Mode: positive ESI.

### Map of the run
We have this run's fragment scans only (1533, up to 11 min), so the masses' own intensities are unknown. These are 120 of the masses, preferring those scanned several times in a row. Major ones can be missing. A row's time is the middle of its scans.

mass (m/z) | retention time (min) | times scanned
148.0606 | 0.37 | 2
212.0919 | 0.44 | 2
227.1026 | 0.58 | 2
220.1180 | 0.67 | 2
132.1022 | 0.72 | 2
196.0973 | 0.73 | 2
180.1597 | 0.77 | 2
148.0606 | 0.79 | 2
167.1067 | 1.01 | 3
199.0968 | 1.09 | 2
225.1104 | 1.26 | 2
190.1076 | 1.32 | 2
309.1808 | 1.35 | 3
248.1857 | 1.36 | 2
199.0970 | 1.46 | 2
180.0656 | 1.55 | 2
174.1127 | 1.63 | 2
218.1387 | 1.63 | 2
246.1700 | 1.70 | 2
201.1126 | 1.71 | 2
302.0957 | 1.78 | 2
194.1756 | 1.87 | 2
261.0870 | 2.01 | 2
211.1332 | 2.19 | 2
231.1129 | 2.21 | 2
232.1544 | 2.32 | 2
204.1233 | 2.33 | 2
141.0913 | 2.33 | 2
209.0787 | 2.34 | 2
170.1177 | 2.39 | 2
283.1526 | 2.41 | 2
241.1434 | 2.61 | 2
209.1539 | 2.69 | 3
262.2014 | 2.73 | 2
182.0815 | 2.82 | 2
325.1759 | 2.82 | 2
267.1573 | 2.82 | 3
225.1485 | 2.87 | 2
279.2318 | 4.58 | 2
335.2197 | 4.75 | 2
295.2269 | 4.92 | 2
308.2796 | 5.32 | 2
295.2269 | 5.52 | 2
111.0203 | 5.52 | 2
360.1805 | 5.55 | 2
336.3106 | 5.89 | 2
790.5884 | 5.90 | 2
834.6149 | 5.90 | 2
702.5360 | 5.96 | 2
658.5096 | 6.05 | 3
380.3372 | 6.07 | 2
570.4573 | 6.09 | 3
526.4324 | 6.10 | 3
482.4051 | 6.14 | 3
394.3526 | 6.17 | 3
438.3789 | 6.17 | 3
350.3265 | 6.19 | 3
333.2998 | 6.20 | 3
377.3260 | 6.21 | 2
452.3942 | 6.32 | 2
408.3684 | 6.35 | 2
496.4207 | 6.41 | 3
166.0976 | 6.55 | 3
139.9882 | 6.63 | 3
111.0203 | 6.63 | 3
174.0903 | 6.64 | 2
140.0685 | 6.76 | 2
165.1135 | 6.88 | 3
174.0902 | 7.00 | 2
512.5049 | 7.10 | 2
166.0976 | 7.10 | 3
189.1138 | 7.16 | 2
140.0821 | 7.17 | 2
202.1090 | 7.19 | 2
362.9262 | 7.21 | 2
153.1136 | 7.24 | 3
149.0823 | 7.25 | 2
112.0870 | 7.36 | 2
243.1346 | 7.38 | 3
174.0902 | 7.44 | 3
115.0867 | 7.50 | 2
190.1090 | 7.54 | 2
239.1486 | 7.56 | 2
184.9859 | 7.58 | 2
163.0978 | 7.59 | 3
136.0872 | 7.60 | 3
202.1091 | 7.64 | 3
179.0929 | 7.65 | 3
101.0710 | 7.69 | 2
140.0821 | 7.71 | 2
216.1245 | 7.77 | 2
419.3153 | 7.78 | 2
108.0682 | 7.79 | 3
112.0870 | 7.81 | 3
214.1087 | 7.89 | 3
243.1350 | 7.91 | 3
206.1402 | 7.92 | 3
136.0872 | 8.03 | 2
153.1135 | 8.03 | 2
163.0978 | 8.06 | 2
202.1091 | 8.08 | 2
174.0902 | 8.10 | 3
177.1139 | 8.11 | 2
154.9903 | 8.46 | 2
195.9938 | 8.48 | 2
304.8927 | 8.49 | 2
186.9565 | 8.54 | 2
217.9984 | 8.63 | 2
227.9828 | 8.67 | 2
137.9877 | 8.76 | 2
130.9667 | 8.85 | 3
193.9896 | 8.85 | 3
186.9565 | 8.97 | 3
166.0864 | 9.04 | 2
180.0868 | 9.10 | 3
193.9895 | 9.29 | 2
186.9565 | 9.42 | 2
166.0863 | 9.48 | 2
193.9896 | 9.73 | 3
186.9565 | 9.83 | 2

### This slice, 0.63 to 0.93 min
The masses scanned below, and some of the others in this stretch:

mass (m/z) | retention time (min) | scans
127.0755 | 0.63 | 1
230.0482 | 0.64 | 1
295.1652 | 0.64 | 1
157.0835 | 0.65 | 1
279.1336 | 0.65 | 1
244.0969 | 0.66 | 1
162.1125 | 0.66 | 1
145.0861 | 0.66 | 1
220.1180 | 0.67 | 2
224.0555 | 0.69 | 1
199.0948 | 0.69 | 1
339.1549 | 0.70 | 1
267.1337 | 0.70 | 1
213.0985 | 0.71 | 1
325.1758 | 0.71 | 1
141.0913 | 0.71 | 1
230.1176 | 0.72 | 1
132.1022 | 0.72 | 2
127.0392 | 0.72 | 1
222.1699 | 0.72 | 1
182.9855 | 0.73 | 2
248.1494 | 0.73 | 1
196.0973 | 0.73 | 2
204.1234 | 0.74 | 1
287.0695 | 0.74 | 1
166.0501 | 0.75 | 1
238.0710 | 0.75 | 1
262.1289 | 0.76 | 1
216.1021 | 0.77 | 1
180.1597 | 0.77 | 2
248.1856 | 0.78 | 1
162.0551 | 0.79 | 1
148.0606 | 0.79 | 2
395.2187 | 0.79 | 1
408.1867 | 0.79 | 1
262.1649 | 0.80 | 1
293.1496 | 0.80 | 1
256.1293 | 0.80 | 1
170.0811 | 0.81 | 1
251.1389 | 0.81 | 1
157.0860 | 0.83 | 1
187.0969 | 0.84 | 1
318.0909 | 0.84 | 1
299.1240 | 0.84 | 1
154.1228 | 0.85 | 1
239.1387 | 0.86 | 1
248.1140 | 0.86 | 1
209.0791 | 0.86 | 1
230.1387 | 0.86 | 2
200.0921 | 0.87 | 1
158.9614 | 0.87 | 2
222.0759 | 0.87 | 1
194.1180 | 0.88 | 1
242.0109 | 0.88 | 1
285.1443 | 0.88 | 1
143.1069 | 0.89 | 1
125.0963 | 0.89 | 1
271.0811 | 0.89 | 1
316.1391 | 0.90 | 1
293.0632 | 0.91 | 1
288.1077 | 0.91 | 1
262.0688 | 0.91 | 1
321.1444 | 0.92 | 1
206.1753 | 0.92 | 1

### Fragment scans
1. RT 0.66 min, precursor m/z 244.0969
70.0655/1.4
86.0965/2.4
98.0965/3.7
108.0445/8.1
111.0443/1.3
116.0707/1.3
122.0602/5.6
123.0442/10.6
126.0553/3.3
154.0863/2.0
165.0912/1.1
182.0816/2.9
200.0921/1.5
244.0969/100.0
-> Likely formula C14H13NO3 ([M+H]+, ion C14H14NO3+).
Annotated peaks: 244.0969 precursor | 126.0553 C6H8NO2+ | 123.0442 C7H7O2+ | 122.0602 C7H8NO+ | 111.0443 C6H7O2+ | 108.0445 C6H6NO+ | 70.0655 C4H8N+

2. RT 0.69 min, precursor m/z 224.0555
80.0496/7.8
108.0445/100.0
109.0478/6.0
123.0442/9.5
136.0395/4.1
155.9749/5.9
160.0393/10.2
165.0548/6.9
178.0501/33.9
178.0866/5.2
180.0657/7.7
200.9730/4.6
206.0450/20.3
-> The ion is C10H10NO5+.
Candidates for C10H9NO5 [M+H]+, with the chance of each: 10% O=Cc1ccc2n1C(CC(=O)O)C(=O)OC2 (in silico) | 3% O=C1C=CC(=NC(CC(=O)O)C(=O)O)C=C1 (in silico) | 87% not listed
Annotated peaks: 206.0450 C10H8NO4+ (loss of H2O) | 180.0657 C9H10NO3+ (loss of CO2) | 178.0501 C9H8NO3+ (loss of CH2O2) | 165.0548 C9H9O3+ (loss of CHNO2) | 160.0393 C9H6NO2+ (loss of CH2O2 + H2O) | 136.0395 C7H6NO2+ (loss of C3H4O3) | 123.0442 C7H7O2+ | 108.0445 C6H6NO+ | 80.0496 C5H6N+

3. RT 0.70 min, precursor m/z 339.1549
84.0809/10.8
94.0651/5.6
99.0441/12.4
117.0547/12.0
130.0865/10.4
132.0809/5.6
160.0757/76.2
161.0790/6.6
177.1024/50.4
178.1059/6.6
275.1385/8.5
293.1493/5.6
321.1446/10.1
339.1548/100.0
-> Likely formula C16H22N2O6 ([M+H]+, ion C16H23N2O6+).
Annotated peaks: 339.1548 precursor | 321.1446 C16H21N2O5+ (loss of H2O) | 293.1493 C15H21N2O4+ (loss of CH2O2) | 275.1385 C15H19N2O3+ (loss of CH2O2 + H2O) | 177.1024 C10H13N2O+ | 160.0757 C10H10NO+ | 132.0809 C9H10N+ | 130.0865 C6H12NO2+ | 117.0547 C5H9O3+ | 99.0441 C5H7O2+ | 94.0651 C6H8N+ | 84.0809 C5H10N+

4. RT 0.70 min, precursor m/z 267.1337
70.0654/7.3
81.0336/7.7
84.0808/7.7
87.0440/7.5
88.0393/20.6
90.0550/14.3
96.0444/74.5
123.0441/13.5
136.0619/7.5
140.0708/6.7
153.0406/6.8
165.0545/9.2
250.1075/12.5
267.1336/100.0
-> Likely formula C13H18N2O4 ([M+H]+, ion C13H19N2O4+).
Annotated peaks: 267.1336 precursor | 250.1075 C13H16NO4+ (loss of NH3) | 165.0545 C9H9O3+ | 140.0708 C7H10NO2+ | 123.0441 C7H7O2+ | 96.0444 C5H6NO+ | 90.0550 C3H8NO2+ | 88.0393 C3H6NO2+ | 87.0440 C4H7O2+ | 84.0808 C5H10N+ | 81.0336 C5H5O+ | 70.0654 C4H8N+

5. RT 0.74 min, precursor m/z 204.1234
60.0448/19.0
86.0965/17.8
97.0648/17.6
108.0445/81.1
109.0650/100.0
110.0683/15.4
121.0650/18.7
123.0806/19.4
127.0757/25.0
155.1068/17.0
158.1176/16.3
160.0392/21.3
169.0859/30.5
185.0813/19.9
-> The ion is C9H18NO4+.
Annotated peaks: 169.0859 C9H13O3+ (loss of H2O + NH3) | 158.1176 C8H16NO2+ (loss of CH2O2) | 127.0757 C7H11O2+ (loss of C2H7NO2) | 123.0806 C8H11O+ | 121.0650 C8H9O+ | 109.0650 C7H9O+ | 97.0648 C6H9O+

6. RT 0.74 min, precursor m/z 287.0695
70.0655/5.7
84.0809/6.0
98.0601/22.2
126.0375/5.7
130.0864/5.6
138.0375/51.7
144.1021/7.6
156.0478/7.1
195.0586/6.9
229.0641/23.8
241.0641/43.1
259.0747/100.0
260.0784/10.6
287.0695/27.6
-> Likely formula C11H14N2O5S ([M+H]+, ion C11H15N2O5S+).
Annotated peaks: 287.0695 precursor | 259.0747 C10H15N2O4S+ (loss of CO) | 241.0641 C10H13N2O3S+ (loss of CH2O2) | 229.0641 C9H13N2O3S+ (loss of C2H2O2) | 195.0586 C9H11N2OS+ (loss of C2H4O4) | 156.0478 C7H10NOS+ | 138.0375 C7H8NS+ | 130.0864 C6H12NO2+ | 126.0375 C6H8NS+ | 98.0601 C5H8NO+ | 84.0809 C5H10N+ | 70.0655 C4H8N+

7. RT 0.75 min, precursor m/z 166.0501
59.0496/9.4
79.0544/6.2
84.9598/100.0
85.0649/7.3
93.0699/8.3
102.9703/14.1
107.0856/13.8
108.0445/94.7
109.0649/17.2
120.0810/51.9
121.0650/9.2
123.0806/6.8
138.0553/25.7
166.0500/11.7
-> Likely formula C8H7NO3 ([M+H]+, ion C8H8NO3+). Much of the strong signal is not assigned to this ion.

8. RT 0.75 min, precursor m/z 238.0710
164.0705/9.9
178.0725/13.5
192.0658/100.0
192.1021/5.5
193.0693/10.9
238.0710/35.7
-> Likely formula C11H11NO5 ([M+H]+, ion C11H12NO5+).
Annotated peaks: 238.0710 precursor | 192.0658 C10H10NO3+ (loss of CH2O2) | 164.0705 C9H10NO2+ (loss of C2H2O3)

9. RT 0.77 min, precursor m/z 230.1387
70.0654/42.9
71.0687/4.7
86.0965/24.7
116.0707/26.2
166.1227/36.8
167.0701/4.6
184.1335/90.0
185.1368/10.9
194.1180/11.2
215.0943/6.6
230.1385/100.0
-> Likely formula C11H19NO4 ([M+H]+, ion C11H20NO4+). Class: Carboxylic acids and derivatives.
Annotated peaks: 230.1385 precursor | 194.1180 C11H16NO2+ (loss of 2 H2O) | 184.1335 C10H18NO2+ (loss of CH2O2) | 167.0701 C9H11O3+ | 166.1227 C10H16NO+ (loss of CH2O2 + H2O) | 116.0707 C5H10NO2+ | 86.0965 C5H12N+ | 70.0654 C4H8N+

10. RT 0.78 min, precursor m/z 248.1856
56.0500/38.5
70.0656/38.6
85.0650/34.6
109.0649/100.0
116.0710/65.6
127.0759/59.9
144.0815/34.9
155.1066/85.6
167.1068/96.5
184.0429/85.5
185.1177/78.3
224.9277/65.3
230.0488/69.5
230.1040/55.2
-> The ion is C12H26NO4+. This scan alone may not settle the call.
Annotated peaks: 185.1177 C10H17O3+ | 167.1068 C10H15O2+ | 155.1066 C9H15O2+ | 127.0759 C7H11O2+ | 116.0710 C5H10NO2+ | 109.0649 C7H9O+ | 85.0650 C5H9O+ | 70.0656 C4H8N+ | 56.0500 C3H6N+

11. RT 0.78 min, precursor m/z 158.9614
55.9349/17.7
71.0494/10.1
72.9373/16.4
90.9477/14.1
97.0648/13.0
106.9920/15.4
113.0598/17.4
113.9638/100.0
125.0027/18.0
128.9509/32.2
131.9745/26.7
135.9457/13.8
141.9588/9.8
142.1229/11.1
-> Likely salt cluster ion.

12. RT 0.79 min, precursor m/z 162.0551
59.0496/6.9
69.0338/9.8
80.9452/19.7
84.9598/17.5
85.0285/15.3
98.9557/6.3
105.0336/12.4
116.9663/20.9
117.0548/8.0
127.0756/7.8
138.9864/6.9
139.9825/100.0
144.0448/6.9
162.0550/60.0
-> Tentative composition C9H8NO2+. Much of the strong signal is not assigned to this ion.

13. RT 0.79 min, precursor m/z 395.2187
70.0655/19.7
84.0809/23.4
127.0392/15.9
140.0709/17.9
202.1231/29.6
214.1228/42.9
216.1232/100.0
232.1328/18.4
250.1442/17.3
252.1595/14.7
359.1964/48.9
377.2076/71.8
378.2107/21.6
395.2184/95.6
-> Likely formula C20H30N2O6 ([M+H]+, ion C20H31N2O6+).
Annotated peaks: 395.2184 precursor | 377.2076 C20H29N2O5+ (loss of H2O) | 359.1964 C20H27N2O4+ (loss of 2 H2O) | 252.1595 C14H22NO3+ | 250.1442 C14H20NO3+ | 232.1328 C14H18NO2+ | 216.1232 C10H18NO4+ | 214.1228 C14H16NO+ | 202.1231 C13H16NO+ | 140.0709 C7H10NO2+ | 127.0392 C6H7O3+ | 84.0809 C5H10N+ | 70.0655 C4H8N+

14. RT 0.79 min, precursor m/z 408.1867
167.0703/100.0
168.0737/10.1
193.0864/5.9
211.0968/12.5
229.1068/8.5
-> [M+NH4]+ of C17H26O10; a weak lead is COc1cc(CC(O)CO)cc(OC)c1OC1OC(CO)C(O)C(O)C1O or something close to it.
Annotated peaks: 229.1068 C11H17O5+ | 211.0968 C11H15O4+ | 193.0864 C11H13O3+ | 167.0703 C9H11O3+

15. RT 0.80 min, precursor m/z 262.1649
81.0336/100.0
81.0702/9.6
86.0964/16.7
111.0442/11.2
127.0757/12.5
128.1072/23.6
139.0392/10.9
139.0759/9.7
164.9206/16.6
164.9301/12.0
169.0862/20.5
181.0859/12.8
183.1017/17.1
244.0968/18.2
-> Tentative composition C12H24NO5+.
Annotated peaks: 183.1017 C10H15O3+ | 181.0859 C10H13O3+ | 169.0862 C9H13O3+ | 139.0759 C8H11O2+ | 139.0392 C7H7O3+ | 127.0757 C7H11O2+ | 111.0442 C6H7O2+ | 81.0702 C6H9+ | 81.0336 C5H5O+

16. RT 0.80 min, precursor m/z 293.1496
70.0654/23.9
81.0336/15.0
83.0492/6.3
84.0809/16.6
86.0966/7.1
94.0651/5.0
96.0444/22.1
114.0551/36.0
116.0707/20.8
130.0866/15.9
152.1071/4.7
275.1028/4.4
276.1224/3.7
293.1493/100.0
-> Likely formula C15H20N2O4 ([M+H]+, ion C15H21N2O4+). This scan alone may not settle the call.
Annotated peaks: 293.1493 precursor | 276.1224 C15H18NO4+ (loss of NH3) | 152.1071 C9H14NO+ | 130.0866 C6H12NO2+ | 116.0707 C5H10NO2+ | 114.0551 C5H8NO2+ | 96.0444 C5H6NO+ | 94.0651 C6H8N+ | 86.0966 C5H12N+ | 84.0809 C5H10N+ | 83.0492 C5H7O+ | 81.0336 C5H5O+ | 70.0654 C4H8N+

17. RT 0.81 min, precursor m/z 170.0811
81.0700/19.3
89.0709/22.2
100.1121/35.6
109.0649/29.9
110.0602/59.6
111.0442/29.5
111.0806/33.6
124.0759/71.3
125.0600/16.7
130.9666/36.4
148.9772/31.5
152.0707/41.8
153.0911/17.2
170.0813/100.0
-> Likely formula C8H11NO3 ([M+H]+, ion C8H12NO3+).
Annotated peaks: 170.0813 precursor | 152.0707 C8H10NO2+ (loss of H2O) | 125.0600 C7H9O2+ (loss of CH3NO) | 124.0759 C7H10NO+ (loss of CH2O2) | 111.0806 C7H11O+ (loss of CHNO2) | 111.0442 C6H7O2+ (loss of C2H5NO) | 110.0602 C6H8NO+ (loss of C2H4O2) | 109.0649 C7H9O+ (loss of CH3NO2) | 81.0700 C6H9+ (loss of C2H3NO3)

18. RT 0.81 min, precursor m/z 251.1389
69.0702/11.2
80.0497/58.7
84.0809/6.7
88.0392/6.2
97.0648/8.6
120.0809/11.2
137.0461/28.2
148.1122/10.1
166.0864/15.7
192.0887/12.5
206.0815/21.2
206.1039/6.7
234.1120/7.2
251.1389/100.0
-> Tentative composition C13H19N2O3+.
Annotated peaks: 251.1389 precursor | 234.1120 C13H16NO3+ (loss of NH3) | 206.0815 C11H12NO3+ (loss of C2H7N) | 192.0887 C10H12N2O2+• | 166.0864 C9H12NO2+ (loss of C4H7NO) | 148.1122 C10H14N+ | 120.0809 C8H10N+ | 97.0648 C6H9O+ | 88.0392 C3H6NO2+ | 84.0809 C5H10N+ | 80.0497 C5H6N+ | 69.0702 C5H9+

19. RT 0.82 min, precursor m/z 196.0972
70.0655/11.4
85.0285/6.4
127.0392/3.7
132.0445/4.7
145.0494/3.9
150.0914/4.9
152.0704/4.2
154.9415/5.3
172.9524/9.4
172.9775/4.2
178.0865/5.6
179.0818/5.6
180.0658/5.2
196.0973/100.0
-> Mass differences fit H2O to 178.0865, CH2O2 to 150.0914. Small ions: 152.0704 C8H10NO2+, 150.0914 C9H12NO+, 127.0392 C6H7O3+, 85.0285 C4H5O2+, 70.0655 C4H8N+.

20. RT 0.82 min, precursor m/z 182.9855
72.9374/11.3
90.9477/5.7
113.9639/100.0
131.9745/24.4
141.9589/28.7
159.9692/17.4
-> Likely inorganic or metal-containing ion.

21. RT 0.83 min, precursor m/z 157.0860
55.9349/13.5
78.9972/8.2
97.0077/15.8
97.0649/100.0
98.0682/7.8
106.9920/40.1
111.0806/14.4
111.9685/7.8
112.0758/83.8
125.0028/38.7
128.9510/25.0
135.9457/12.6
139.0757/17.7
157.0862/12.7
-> Likely formula C8H12O3 ([M+H]+, ion C8H13O3+). Much of the strong signal is not assigned to this ion.

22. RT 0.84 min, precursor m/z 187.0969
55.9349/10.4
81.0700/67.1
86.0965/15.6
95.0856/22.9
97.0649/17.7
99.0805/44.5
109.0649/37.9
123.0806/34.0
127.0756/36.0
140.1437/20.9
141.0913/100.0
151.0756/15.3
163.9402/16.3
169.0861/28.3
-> Formula only (level 4): C9H14O4, [M+H]+.
Annotated peaks: 169.0861 C9H13O3+ (loss of H2O) | 151.0756 C9H11O2+ (loss of 2 H2O) | 141.0913 C8H13O2+ (loss of CH2O2) | 127.0756 C7H11O2+ (loss of C2H4O2) | 123.0806 C8H11O+ (loss of CH2O2 + H2O) | 109.0649 C7H9O+ (loss of C2H6O3) | 99.0805 C6H11O+ (loss of C3H4O3) | 97.0649 C6H9O+ (loss of C3H6O3) | 95.0856 C7H11+ (loss of C2H4O4) | 81.0700 C6H9+

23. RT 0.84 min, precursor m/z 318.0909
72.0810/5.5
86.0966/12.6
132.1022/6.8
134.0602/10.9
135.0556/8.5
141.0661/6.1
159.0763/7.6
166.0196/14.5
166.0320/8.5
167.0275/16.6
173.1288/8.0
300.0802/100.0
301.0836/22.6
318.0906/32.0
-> Likely formula C15H15N3O3S ([M+H]+, ion C15H16N3O3S+).
Candidates for C15H15N3O3S [M+H]+, with the chance of each: 10% Cc1c(CSc2nc3ccc(O)cc3[nH]2)[nH]cc(CO)c1=O (in silico) | 90% not listed
Annotated peaks: 318.0906 precursor | 300.0802 C15H14N3O2S+ (loss of H2O) | 167.0275 C7H7N2OS+ | 166.0320 C8H8NOS+ | 166.0196 C7H6N2OS+• | 159.0763 C6H11N2O3+ | 141.0661 C6H9N2O2+ | 135.0556 C7H7N2O+ | 134.0602 C8H8NO+ | 72.0810 C4H10N+

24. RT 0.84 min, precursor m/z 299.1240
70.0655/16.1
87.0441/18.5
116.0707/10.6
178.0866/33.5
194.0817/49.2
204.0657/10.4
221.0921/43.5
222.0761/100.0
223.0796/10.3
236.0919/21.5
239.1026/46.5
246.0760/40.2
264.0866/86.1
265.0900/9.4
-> The ion is C13H19N2O6+.
Annotated peaks: 264.0866 C13H14NO5+ (loss of H2O + NH3) | 246.0760 C13H12NO4+ (loss of 2 H2O + NH3) | 239.1026 C11H15N2O4+ (loss of C2H4O2) | 236.0919 C12H14NO4+ (loss of CH5NO2) | 222.0761 C11H12NO4+ (loss of C2H7NO2) | 221.0921 C11H13N2O3+ (loss of C2H6O3) | 204.0657 C11H10NO3+ | 194.0817 C10H12NO3+ | 178.0866 C10H12NO2+ | 116.0707 C5H10NO2+ | 87.0441 C4H7O2+ | 70.0655 C4H8N+

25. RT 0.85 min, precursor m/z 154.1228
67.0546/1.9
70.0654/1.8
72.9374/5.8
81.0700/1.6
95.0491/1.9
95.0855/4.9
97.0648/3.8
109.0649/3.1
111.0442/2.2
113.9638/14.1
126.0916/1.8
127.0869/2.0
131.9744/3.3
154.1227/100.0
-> The ion is C9H16NO+.

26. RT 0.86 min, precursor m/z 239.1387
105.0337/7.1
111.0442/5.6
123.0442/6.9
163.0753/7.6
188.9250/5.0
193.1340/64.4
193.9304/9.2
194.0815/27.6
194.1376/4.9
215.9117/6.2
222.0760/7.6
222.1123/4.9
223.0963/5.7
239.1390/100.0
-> The ion is C12H19N2O3+.
Annotated peaks: 239.1390 precursor | 222.1123 C12H16NO3+ (loss of NH3) | 194.0815 C10H12NO3+ (loss of C2H7N) | 193.1340 C11H17N2O+ (loss of CH2O2) | 163.0753 C10H11O2+ (loss of C2H8N2O) | 123.0442 C7H7O2+ | 111.0442 C6H7O2+ | 105.0337 C7H5O+

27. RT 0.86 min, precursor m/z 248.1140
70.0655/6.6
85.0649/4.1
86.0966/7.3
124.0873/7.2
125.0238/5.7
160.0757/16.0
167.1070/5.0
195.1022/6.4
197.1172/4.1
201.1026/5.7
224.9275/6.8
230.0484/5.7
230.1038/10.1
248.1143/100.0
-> Tentative composition C11H14N5O2+.

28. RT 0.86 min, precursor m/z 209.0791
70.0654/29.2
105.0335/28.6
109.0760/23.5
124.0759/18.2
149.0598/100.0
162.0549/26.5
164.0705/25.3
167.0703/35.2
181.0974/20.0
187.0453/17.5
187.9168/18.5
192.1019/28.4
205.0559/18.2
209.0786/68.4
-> Appears at about the same time as scan 22, and the two masses fit one molecule, C9H14O4, as [M+H]+ there and [M+Na]+ here. Without that clue: Small ions: 70.0654 C4H8N+.

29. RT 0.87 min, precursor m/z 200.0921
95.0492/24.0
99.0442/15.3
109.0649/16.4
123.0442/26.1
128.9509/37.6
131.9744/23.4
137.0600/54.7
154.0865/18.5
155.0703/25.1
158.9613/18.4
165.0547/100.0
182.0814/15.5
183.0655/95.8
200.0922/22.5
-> The ion is C9H14NO4+.
Annotated peaks: 200.0922 precursor | 183.0655 C9H11O4+ (loss of NH3) | 182.0814 C9H12NO3+ (loss of H2O) | 165.0547 C9H9O3+ (loss of H2O + NH3) | 155.0703 C8H11O3+ (loss of CH3NO) | 154.0865 C8H12NO2+ (loss of CH2O2) | 137.0600 C8H9O2+ (loss of CH5NO2) | 123.0442 C7H7O2+ (loss of C2H7NO2) | 109.0649 C7H9O+ (loss of C2H5NO3) | 99.0442 C5H7O2+ | 95.0492 C6H7O+

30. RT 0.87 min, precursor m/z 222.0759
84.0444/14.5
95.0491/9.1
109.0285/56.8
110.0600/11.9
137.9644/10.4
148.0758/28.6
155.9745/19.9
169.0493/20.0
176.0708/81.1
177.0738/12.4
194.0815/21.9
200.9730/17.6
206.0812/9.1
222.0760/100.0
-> The ion is C11H12NO4+.
Annotated peaks: 222.0760 precursor | 194.0815 C10H12NO3+ (loss of CO) | 176.0708 C10H10NO2+ (loss of CH2O2) | 169.0493 C8H9O4+ (loss of C3H3N) | 148.0758 C9H10NO+ (loss of C2H2O3) | 110.0600 C6H8NO+ | 109.0285 C6H5O2+ | 95.0491 C6H7O+ | 84.0444 C4H6NO+

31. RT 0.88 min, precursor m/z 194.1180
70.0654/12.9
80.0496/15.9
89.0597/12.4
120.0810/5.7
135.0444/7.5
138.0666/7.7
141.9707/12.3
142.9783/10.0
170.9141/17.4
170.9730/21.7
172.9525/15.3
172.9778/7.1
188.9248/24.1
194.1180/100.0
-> The ion is C11H16NO2+. This scan alone may not settle the call.

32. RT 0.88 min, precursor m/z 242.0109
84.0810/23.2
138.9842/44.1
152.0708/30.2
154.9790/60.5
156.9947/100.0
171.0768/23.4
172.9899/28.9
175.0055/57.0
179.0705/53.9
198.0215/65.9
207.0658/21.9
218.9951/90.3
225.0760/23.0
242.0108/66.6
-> Probably not a sample metabolite as such: iron adduct ion, FeC8H12NO4+.

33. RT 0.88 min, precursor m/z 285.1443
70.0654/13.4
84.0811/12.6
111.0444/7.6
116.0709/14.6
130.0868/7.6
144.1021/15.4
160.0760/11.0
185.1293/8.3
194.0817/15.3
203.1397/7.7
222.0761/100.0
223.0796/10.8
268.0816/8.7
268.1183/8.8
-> Likely formula C13H17NO5 ([M+NH4]+, ion C13H21N2O5+).
Annotated peaks: 268.1183 C13H18NO5+ (loss of NH3) | 222.0761 C11H12NO4+ | 203.1397 C9H19N2O3+ (loss of C4H2O2) | 194.0817 C10H12NO3+ (loss of C3H9NO2) | 185.1293 C9H17N2O2+ | 160.0760 C10H10NO+ | 144.1021 C7H14NO2+ | 130.0868 C6H12NO2+ | 116.0709 C5H10NO2+ | 111.0444 C6H7O2+ | 84.0811 C5H10N+ | 70.0654 C4H8N+

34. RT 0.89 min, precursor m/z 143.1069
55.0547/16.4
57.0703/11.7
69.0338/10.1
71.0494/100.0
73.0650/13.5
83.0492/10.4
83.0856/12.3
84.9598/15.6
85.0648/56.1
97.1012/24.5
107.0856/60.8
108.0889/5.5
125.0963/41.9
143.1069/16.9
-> The ion is C8H15O2+.
Annotated peaks: 143.1069 precursor | 125.0963 C8H13O+ (loss of H2O) | 107.0856 C8H11+ (loss of 2 H2O) | 97.1012 C7H13+ (loss of CH2O2) | 85.0648 C5H9O+ (loss of C3H6O) | 83.0856 C6H11+ (loss of C2H4O2) | 83.0492 C5H7O+ (loss of C3H8O) | 73.0650 C4H9O+ (loss of C4H6O) | 71.0494 C4H7O+ (loss of C4H8O) | 69.0338 C4H5O+ (loss of C4H10O) | 57.0703 C4H9+ (loss of C4H6O2) | 55.0547 C4H7+ (loss of C4H8O2)

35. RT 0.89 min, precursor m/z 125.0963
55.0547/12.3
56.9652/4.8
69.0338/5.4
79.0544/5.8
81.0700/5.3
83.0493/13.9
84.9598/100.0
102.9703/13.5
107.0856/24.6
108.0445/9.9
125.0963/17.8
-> Likely formula C8H12O ([M+H]+, ion C8H13O+). Much of the strong signal is not assigned to this ion.

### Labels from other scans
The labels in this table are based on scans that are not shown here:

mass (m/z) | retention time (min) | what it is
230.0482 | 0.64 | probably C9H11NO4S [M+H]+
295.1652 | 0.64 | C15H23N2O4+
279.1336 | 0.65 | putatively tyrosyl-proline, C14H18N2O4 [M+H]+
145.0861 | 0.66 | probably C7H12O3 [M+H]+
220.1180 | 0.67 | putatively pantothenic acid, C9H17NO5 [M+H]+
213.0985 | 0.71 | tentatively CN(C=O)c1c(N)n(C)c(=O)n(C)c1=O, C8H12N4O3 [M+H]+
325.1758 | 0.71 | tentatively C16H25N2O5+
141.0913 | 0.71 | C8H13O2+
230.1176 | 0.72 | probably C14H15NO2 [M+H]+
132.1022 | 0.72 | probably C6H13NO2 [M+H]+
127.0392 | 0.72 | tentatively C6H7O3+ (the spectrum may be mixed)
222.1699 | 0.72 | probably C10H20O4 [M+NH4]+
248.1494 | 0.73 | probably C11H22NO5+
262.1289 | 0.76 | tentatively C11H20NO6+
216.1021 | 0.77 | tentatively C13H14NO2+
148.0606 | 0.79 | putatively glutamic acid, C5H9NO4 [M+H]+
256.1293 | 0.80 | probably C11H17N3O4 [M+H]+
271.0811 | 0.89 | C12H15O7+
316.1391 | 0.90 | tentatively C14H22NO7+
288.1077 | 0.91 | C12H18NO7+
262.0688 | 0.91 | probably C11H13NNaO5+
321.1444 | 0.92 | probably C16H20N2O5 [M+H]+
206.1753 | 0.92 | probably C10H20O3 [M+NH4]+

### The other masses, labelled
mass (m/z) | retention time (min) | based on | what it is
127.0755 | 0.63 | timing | probably [M+H-H2O]+ of the molecule that gives 145.0861 (C7H12O3)
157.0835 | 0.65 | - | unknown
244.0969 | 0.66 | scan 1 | probably C14H13NO3 [M+H]+
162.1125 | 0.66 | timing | probably [M+NH4]+ of the molecule that gives 145.0861 (C7H12O3)
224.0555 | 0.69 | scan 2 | C10H10NO5+
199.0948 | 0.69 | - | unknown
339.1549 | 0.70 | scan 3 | probably C16H22N2O6 [M+H]+
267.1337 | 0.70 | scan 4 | probably C13H18N2O4 [M+H]+
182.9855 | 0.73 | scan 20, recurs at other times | probably an inorganic or metal-containing ion (perhaps background, or a peak's tail)
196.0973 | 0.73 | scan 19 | unknown
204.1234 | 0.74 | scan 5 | C9H18NO4+
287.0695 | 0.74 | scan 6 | probably C11H14N2O5S [M+H]+
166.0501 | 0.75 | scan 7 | probably C8H7NO3 [M+H]+ (the spectrum may be mixed)
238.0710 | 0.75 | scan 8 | probably C11H11NO5 [M+H]+
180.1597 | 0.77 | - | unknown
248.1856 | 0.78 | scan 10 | probably C12H26NO4+
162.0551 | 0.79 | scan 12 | tentatively C9H8NO2+ (the spectrum may be mixed)
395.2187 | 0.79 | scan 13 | probably C20H30N2O6 [M+H]+
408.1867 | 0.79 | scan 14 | tentatively COc1cc(CC(O)CO)cc(OC)c1OC1OC(CO)C(O)C(O)C1O or an isomer, C17H26O10 [M+NH4]+
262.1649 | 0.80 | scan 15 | tentatively C12H24NO5+
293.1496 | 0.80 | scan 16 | probably C15H20N2O4 [M+H]+
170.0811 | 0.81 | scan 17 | probably C8H11NO3 [M+H]+
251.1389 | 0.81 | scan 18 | tentatively C13H19N2O3+
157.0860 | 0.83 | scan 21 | probably C8H12O3 [M+H]+ (the spectrum may be mixed)
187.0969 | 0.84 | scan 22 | probably C9H14O4 [M+H]+
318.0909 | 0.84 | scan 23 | probably C15H15N3O3S [M+H]+
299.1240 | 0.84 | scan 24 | C13H19N2O6+
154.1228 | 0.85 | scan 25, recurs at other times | probably C9H16NO+ (perhaps background, or a peak's tail)
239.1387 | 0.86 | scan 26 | C12H19N2O3+
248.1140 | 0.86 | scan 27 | tentatively C11H14N5O2+
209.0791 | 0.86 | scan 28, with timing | probably [M+Na]+ of the molecule that gives 187.0969 (C9H14O4)
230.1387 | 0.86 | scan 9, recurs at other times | probably C11H19NO4 [M+H]+ (perhaps background, or a peak's tail)
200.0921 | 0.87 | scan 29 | C9H14NO4+
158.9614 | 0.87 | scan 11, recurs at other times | probably a salt cluster ion (perhaps background, or a peak's tail)
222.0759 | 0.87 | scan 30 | C11H12NO4+
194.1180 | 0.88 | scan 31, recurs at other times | probably C11H16NO2+ (perhaps background, or a peak's tail)
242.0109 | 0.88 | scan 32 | probably an iron adduct ion
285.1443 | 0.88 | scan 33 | probably C13H17NO5 [M+NH4]+
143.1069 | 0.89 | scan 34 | C8H15O2+
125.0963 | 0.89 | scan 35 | probably C8H12O [M+H]+ (the spectrum may be mixed)
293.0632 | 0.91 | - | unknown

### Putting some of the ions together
- At 0.66 min, 3 masses probably come from one molecule, C7H12O3: 145.0861 [M+H]+, 162.1125 [M+NH4]+ and 127.0755 [M+H-H2O]+.
- At 0.84 min, 2 masses probably come from one molecule, C9H14O4: 187.0969 [M+H]+ and 209.0791 [M+Na]+.